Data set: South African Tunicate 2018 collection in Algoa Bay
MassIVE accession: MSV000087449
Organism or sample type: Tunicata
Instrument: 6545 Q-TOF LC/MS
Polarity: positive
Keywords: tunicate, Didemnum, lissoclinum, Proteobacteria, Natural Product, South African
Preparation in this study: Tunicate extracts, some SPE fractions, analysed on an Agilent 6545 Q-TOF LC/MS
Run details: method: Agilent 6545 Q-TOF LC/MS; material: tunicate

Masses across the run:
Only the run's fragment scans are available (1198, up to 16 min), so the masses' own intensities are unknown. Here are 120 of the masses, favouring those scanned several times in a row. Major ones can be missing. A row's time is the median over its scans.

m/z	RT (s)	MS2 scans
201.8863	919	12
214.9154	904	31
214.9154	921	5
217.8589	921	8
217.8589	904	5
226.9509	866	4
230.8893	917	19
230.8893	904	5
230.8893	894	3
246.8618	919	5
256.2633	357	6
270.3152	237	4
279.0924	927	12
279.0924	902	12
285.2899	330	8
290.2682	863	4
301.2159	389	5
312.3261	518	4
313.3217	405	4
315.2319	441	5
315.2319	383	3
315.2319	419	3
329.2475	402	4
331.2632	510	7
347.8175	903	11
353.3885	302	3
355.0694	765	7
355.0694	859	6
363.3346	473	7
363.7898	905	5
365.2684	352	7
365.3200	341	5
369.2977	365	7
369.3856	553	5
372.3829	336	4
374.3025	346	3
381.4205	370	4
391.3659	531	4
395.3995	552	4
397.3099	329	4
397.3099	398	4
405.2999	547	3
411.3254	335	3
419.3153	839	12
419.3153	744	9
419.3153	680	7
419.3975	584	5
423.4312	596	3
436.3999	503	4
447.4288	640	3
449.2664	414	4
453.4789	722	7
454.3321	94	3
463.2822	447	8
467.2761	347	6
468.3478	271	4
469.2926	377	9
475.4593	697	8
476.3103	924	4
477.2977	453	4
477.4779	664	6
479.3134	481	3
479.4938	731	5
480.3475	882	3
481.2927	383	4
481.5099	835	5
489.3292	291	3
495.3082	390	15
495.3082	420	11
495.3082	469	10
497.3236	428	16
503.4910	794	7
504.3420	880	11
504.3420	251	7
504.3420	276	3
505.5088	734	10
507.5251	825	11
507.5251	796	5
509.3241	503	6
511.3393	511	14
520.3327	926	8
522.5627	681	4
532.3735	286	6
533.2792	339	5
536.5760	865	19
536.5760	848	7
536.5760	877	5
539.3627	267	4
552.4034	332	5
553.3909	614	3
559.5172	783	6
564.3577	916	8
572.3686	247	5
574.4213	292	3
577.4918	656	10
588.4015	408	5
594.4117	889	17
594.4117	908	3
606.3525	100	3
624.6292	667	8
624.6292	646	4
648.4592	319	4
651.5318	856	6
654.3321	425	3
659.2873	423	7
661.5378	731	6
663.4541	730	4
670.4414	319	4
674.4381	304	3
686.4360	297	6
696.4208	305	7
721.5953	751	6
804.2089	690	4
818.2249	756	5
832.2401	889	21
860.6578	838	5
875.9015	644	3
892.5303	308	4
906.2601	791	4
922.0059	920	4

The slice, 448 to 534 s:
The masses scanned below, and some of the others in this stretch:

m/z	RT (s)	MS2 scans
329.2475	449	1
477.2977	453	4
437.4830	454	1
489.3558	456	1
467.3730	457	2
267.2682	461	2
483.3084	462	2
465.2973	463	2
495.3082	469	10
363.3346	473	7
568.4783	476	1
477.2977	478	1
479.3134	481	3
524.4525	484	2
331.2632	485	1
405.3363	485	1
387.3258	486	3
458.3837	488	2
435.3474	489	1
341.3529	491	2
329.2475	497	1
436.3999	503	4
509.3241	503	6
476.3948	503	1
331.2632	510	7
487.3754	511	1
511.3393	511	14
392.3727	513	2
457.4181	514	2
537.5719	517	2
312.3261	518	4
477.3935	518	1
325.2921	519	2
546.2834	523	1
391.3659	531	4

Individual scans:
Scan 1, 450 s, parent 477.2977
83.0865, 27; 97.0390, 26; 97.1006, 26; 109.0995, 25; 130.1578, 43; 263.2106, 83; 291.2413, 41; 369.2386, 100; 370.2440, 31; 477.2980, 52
Ion formula C29H42NaO4+; adduct and structure open. A better scan would help confirm this.

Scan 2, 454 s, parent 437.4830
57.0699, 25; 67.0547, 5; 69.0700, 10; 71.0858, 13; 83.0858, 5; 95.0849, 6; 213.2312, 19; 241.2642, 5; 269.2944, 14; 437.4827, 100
Ion formula probably C29H61N2+.
Peaks:
- 57.0699 C4H9+
- 67.0547 C5H7+
- 69.0700 C5H9+
- 71.0858 C5H11+
- 83.0858 C6H11+
- 95.0849 C7H11+
- 213.2312 C13H29N2+
- 269.2944 C17H37N2+
- 437.4827 C29H61N2+ (precursor)

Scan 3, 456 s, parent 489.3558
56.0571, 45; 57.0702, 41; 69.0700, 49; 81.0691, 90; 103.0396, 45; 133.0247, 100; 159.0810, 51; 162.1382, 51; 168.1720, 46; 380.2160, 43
Ion formula probably C28H50NaO5+. This ion alone may not settle the call.

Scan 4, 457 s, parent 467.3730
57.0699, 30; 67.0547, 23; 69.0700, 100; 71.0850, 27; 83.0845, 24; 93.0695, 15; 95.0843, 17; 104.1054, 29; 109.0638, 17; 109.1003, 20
Ion formula probably C28H51O5+. A better scan would help confirm this.
Peaks:
- 57.0699 C4H9+
- 67.0547 C5H7+
- 69.0700 C5H9+
- 71.0850 C5H11+
- 83.0845 C6H11+
- 93.0695 C7H9+
- 95.0843 C7H11+
- 109.0638 C7H9O+
- 109.1003 C8H13+

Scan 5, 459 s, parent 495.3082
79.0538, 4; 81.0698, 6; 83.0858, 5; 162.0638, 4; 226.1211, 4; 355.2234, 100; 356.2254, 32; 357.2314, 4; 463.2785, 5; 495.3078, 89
C29H44NaO5+; most likely C29H44O5 as [M+Na]+. No structure assigned. Likely class: Steroids and steroid derivatives.
Peaks:
- 79.0538 C6H7+
- 81.0698 C6H9+
- 83.0858 C6H11+
- 463.2785 C28H40NaO4+ (CH4O lost)
- 495.3078 C29H44NaO5+ (precursor)

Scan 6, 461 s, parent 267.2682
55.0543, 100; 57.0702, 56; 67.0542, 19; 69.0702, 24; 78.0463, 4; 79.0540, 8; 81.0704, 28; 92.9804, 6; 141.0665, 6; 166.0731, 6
Ion formula C18H35O+; adduct and structure open.
Peaks:
- 55.0543 C4H7+
- 57.0702 C4H9+
- 67.0542 C5H7+
- 69.0702 C5H9+
- 79.0540 C6H7+
- 81.0704 C6H9+

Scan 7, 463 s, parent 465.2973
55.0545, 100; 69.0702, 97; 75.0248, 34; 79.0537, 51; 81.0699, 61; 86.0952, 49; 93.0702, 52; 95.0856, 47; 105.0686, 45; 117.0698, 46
By mass alone: 117.0698 C9H9+, 105.0686 C8H9+, 95.0856 C7H11+, 93.0702 C7H9+, 86.0952 C5H12N+, 81.0699 C6H9+, 79.0537 C6H7+, 69.0702 C5H9+, 55.0545 C4H7+. Formula: undetermined. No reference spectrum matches.

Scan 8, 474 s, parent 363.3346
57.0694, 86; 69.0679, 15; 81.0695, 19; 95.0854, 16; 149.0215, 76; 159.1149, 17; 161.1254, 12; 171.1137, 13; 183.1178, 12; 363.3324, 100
Ion formula probably C21H44N2NaO+. This ion alone may not settle the call.

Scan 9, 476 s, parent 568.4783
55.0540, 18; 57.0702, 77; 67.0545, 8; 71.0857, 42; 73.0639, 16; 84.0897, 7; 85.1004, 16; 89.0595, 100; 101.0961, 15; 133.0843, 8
[M+NH4]+ of C30H62O8; a weak lead is CCCCCCCCCCCCOCCOCCOCCOCCOCCOCCOCCOCCCC or something close to it.
Peaks:
- 55.0540 C4H7+
- 57.0702 C4H9+
- 67.0545 C5H7+
- 71.0857 C5H11+
- 73.0639 C4H9O+
- 85.1004 C6H13+
- 101.0961 C6H13O+

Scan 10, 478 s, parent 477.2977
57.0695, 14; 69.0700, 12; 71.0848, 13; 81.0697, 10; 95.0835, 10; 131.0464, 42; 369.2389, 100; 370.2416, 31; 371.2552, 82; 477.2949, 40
Ion formula probably C29H42NaO4+. This ion alone may not settle the call.
Peaks:
- 57.0695 C4H9+
- 69.0700 C5H9+
- 71.0848 C5H11+
- 81.0697 C6H9+
- 131.0464 C7H8NaO+
- 477.2949 C29H42NaO4+ (precursor)

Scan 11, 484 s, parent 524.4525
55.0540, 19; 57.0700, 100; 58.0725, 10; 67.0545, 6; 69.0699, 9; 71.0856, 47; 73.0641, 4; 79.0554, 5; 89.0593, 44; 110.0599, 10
C28H62NO7+; most likely C28H58O7 as [M+NH4]+. No structure assigned.
Peaks:
- 55.0540 C4H7+
- 57.0700 C4H9+
- 67.0545 C5H7+
- 69.0699 C5H9+
- 71.0856 C5H11+
- 73.0641 C4H9O+
Structure candidates for C28H58O7 [M+NH4]+, most likely first:
- CCCCCCCCCCCCOCCOCCOCCOCCOCCOCCOCCCC 0.52
- CCCCCCCCCCCCCCCCOCCOCCOCCOCCOCCOCCO 0.04
- none of these 0.44

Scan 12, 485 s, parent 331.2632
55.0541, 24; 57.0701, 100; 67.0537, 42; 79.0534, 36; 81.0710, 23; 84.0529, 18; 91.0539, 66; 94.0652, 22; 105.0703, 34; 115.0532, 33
Ion formula C22H35O2+; adduct and structure open.
Peaks:
- 55.0541 C4H7+
- 57.0701 C4H9+
- 67.0537 C5H7+
- 79.0534 C6H7+
- 91.0539 C7H7+
- 105.0703 C8H9+
- 115.0532 C9H7+

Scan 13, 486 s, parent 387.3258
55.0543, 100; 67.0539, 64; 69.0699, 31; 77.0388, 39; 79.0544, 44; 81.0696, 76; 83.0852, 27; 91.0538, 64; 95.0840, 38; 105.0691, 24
Ion formula probably C26H43O2+.
Peaks:
- 55.0543 C4H7+
- 67.0539 C5H7+
- 69.0699 C5H9+
- 77.0388 C6H5+
- 79.0544 C6H7+
- 81.0696 C6H9+
- 83.0852 C6H11+
- 91.0538 C7H7+
- 105.0691 C8H9+

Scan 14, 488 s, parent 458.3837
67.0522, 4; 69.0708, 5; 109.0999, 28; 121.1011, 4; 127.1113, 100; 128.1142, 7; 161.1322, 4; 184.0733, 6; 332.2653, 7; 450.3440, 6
Ion formula C26H52NO5+; adduct and structure open.
Peaks:
- 109.0999 C8H13+
- 127.1113 C8H15O+

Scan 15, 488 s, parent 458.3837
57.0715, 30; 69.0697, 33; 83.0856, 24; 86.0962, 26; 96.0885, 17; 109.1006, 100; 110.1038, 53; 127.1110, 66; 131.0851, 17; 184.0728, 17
Ion formula probably C26H52NO5+.
Peaks:
- 69.0697 C5H9+
- 83.0856 C6H11+
- 109.1006 C8H13+
- 127.1110 C8H15O+
- 131.0851 C10H11+

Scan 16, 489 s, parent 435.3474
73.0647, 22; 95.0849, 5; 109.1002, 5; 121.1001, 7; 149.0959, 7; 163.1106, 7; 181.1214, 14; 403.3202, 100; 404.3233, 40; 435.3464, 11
C27H47O4+; most likely C27H46O4 as [M+H]+. No structure assigned.
Peaks:
- 73.0647 C4H9O+
- 95.0849 C7H11+
- 109.1002 C8H13+
- 121.1001 C9H13+
- 149.0959 C10H13O+
- 163.1106 C11H15O+
- 181.1214 C11H17O2+
- 403.3202 C26H43O3+ (CH4O lost)
- 435.3464 C27H47O4+ (precursor)
Structure candidates for C27H46O4 [M+H]+, most likely first:
- CC=CC=CCCCCCCCCCCCCCC1(OC)C=CC(CC(=O)OC)OC1 0.16
- none of these 0.84

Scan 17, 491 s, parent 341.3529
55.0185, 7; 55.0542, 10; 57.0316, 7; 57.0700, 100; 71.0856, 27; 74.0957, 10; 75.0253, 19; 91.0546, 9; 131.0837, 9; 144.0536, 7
Ion formula probably C21H45N2O+. A better scan would help confirm this.
Peaks:
- 55.0185 C3H3O+
- 55.0542 C4H7+
- 57.0700 C4H9+
- 71.0856 C5H11+
- 74.0957 C4H12N+
- 91.0546 C7H7+

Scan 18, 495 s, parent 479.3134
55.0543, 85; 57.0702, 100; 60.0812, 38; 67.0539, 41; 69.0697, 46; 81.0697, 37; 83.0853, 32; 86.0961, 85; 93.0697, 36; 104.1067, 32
By mass alone: 104.1067 C5H14NO+, 93.0697 C7H9+, 86.0961 C5H12N+, 83.0853 C6H11+, 81.0697 C6H9+, 69.0697 C5H9+, 67.0539 C5H7+, 60.0812 C3H10N+, 57.0702 C4H9+, 55.0543 C4H7+. Formula: undetermined. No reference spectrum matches.

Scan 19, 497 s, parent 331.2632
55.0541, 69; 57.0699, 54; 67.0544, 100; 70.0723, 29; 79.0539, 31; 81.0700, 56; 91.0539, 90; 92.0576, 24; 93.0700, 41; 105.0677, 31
Ion formula C22H35O2+; adduct and structure open.
Peaks:
- 55.0541 C4H7+
- 57.0699 C4H9+
- 67.0544 C5H7+
- 79.0539 C6H7+
- 81.0700 C6H9+
- 91.0539 C7H7+
- 93.0700 C7H9+

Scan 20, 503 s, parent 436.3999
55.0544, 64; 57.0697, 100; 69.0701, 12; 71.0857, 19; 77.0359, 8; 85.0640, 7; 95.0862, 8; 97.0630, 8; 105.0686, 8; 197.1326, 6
Ion formula probably C24H54NO5+. A better scan would help confirm this.
Peaks:
- 55.0544 C4H7+
- 57.0697 C4H9+
- 69.0701 C5H9+
- 71.0857 C5H11+
- 85.0640 C5H9O+
- 105.0686 C8H9+
Structure candidates for C24H50O5 [M+NH4]+, most likely first:
- 2-[2-[2-(2-hexadecoxyethoxy)ethoxy]ethoxy]ethanol, CCCCCCCCCCCCCCCCOCCOCCOCCOCCO 0.24
- 1-[2-[2-(2-hydroxyethoxy)ethoxy]ethoxy]octadecan-2-ol, CCCCCCCCCCCCCCCCC(O)COCCOCCOCCO 0.03
- none of these 0.73

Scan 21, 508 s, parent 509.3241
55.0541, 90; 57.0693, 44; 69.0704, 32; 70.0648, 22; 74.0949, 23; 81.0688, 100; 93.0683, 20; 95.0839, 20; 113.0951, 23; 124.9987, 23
By mass alone: 81.0688 C6H9+, 70.0648 C4H8N+, 69.0704 C5H9+, 57.0693 C4H9+, 55.0541 C4H7+. Formula: undetermined. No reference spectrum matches.

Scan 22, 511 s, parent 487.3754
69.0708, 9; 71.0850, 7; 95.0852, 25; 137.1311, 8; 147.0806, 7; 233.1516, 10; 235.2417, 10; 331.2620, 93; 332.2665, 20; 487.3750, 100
By mass alone: 137.1311 C10H17+, 95.0852 C7H11+, 71.0850 C5H11+. Formula candidates: C29H52NaO4+, score 0.09. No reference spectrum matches.

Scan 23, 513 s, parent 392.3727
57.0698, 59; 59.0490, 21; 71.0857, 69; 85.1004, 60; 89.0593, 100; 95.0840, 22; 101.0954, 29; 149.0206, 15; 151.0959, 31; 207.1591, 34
[M+NH4]+ of C22H46O4; a weak lead is 1-[2-[2-(2-butoxyethoxy)ethoxy]ethoxy]dodecane, CCCCCCCCCCCCOCCOCCOCCOCCCC or something close to it. Likely class: Organooxygen compounds.
Peaks:
- 57.0698 C4H9+
- 59.0490 C3H7O+
- 71.0857 C5H11+
- 85.1004 C6H13+
- 101.0954 C6H13O+
- 151.0959 C6H15O4+
- 207.1591 C10H23O4+

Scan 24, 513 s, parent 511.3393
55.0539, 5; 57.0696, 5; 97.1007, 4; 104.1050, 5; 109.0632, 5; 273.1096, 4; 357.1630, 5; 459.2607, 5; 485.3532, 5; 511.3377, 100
Ion formula probably C30H48NaO5+. A better scan would help confirm this.

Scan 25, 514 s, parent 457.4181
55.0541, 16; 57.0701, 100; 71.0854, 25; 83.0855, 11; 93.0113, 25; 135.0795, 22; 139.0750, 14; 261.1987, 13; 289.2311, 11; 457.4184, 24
By mass alone: 83.0855 C6H11+, 71.0854 C5H11+, 57.0701 C4H9+, 55.0541 C4H7+. Formula: undetermined. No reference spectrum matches.

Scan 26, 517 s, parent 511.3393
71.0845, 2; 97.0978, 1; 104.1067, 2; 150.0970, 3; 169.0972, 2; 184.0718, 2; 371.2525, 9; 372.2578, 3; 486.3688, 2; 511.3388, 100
Ion formula probably C30H48NaO5+. A better scan would help confirm this.

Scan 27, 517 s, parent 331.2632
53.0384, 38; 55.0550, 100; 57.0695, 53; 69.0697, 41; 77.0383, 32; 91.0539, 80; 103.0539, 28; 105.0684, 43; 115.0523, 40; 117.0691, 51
Ion formula C22H35O2+; adduct and structure open.
Peaks:
- 53.0384 C4H5+
- 57.0695 C4H9+
- 69.0697 C5H9+
- 77.0383 C6H5+
- 91.0539 C7H7+
- 103.0539 C8H7+
- 105.0684 C8H9+
- 117.0691 C9H9+

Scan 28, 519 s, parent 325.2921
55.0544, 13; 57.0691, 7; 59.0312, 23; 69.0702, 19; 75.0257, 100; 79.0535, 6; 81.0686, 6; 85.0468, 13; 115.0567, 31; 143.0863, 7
By mass alone: 81.0686 C6H9+, 79.0535 C6H7+, 69.0702 C5H9+, 57.0691 C4H9+, 55.0544 C4H7+. Formula candidates: C21H41S+, score 0.37. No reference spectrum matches.

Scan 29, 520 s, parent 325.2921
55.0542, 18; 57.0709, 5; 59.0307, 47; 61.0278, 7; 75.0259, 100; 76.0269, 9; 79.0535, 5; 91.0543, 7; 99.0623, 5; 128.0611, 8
By mass alone: 91.0543 C7H7+, 61.0278 C2H5O2+, 55.0542 C4H7+. Formula: undetermined. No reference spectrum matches.

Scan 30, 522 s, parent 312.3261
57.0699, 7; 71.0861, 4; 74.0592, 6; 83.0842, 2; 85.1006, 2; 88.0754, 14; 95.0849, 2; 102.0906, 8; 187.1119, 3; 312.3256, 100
[M+H]+ of C20H41NO; a weak lead is Icosanamide, CCCCCCCCCCCCCCCCCCCC(N)=O or something close to it. Likely class: Fatty Acyls.
Peaks:
- 57.0699 C4H9+
- 71.0861 C5H11+
- 74.0592 C3H8NO+
- 83.0842 C6H11+
- 85.1006 C6H13+
- 88.0754 C4H10NO+
- 95.0849 C7H11+
- 102.0906 C5H12NO+
- 312.3256 C20H42NO+ (precursor)
Structure candidates for C20H41NO [M+H]+, most likely first:
- Icosanamide, CCCCCCCCCCCCCCCCCCCC(N)=O 0.23
- none of these 0.77

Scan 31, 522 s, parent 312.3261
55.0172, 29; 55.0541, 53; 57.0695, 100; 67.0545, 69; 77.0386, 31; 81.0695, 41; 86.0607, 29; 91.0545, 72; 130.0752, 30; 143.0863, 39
C20H42NO+; most likely C20H41NO as [M+H]+. No structure assigned.

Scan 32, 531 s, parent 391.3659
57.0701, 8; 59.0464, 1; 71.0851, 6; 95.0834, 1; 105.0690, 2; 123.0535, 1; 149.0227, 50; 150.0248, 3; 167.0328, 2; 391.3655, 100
Ion formula probably C23H48N2NaO+. This ion alone may not settle the call.

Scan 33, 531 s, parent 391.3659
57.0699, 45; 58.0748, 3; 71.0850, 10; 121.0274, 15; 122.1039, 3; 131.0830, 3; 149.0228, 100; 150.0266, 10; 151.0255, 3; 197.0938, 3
Ion formula probably C23H48N2NaO+. This ion alone may not settle the call.

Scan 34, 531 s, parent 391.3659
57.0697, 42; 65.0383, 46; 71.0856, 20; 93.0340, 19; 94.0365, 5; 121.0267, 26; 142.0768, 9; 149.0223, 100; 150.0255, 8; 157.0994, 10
Ion formula probably C23H48N2NaO+. This ion alone may not settle the call.

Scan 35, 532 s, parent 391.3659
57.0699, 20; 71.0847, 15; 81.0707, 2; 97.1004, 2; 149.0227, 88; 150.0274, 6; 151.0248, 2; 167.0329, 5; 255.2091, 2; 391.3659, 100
Ion formula probably C23H48N2NaO+. This ion alone may not settle the call.

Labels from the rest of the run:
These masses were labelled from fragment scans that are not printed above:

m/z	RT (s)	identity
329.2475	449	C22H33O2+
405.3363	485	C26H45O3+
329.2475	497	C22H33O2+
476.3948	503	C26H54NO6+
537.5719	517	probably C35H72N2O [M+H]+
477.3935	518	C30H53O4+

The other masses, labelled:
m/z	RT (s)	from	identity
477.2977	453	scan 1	probably C29H42NaO4+
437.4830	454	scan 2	tentatively C29H61N2+
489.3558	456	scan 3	tentatively C28H50NaO5+
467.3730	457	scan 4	tentatively C28H51O5+
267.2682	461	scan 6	C18H35O+
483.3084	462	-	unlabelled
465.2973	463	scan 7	unlabelled
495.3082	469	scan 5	probably C29H44O5 [M+Na]+
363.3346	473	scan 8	tentatively C21H44N2NaO+
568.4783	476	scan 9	tentatively CCCCCCCCCCCCOCCOCCOCCOCCOCCOCCOCCOCCCC or an isomer, C30H62O8 [M+NH4]+, usually a lab contaminant
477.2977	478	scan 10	tentatively C29H42NaO4+
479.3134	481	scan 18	unlabelled
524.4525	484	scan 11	probably C28H58O7 [M+NH4]+
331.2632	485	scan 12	C22H35O2+
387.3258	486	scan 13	tentatively C26H43O2+
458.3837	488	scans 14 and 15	C26H52NO5+
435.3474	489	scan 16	probably C27H46O4 [M+H]+
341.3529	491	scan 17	tentatively C21H45N2O+
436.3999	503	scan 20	tentatively C24H54NO5+
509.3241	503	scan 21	unlabelled
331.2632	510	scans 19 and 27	C22H35O2+
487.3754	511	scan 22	unlabelled
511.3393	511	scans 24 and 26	tentatively C30H48NaO5+
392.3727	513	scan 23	tentatively 1-[2-[2-(2-butoxyethoxy)ethoxy]ethoxy]dodecane or an isomer, C22H46O4 [M+NH4]+, usually a lab contaminant
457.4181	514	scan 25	unlabelled
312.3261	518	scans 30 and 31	tentatively Icosanamide or an isomer, C20H41NO [M+H]+
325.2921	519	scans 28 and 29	unlabelled
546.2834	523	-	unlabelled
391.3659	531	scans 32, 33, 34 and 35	tentatively C23H48N2NaO+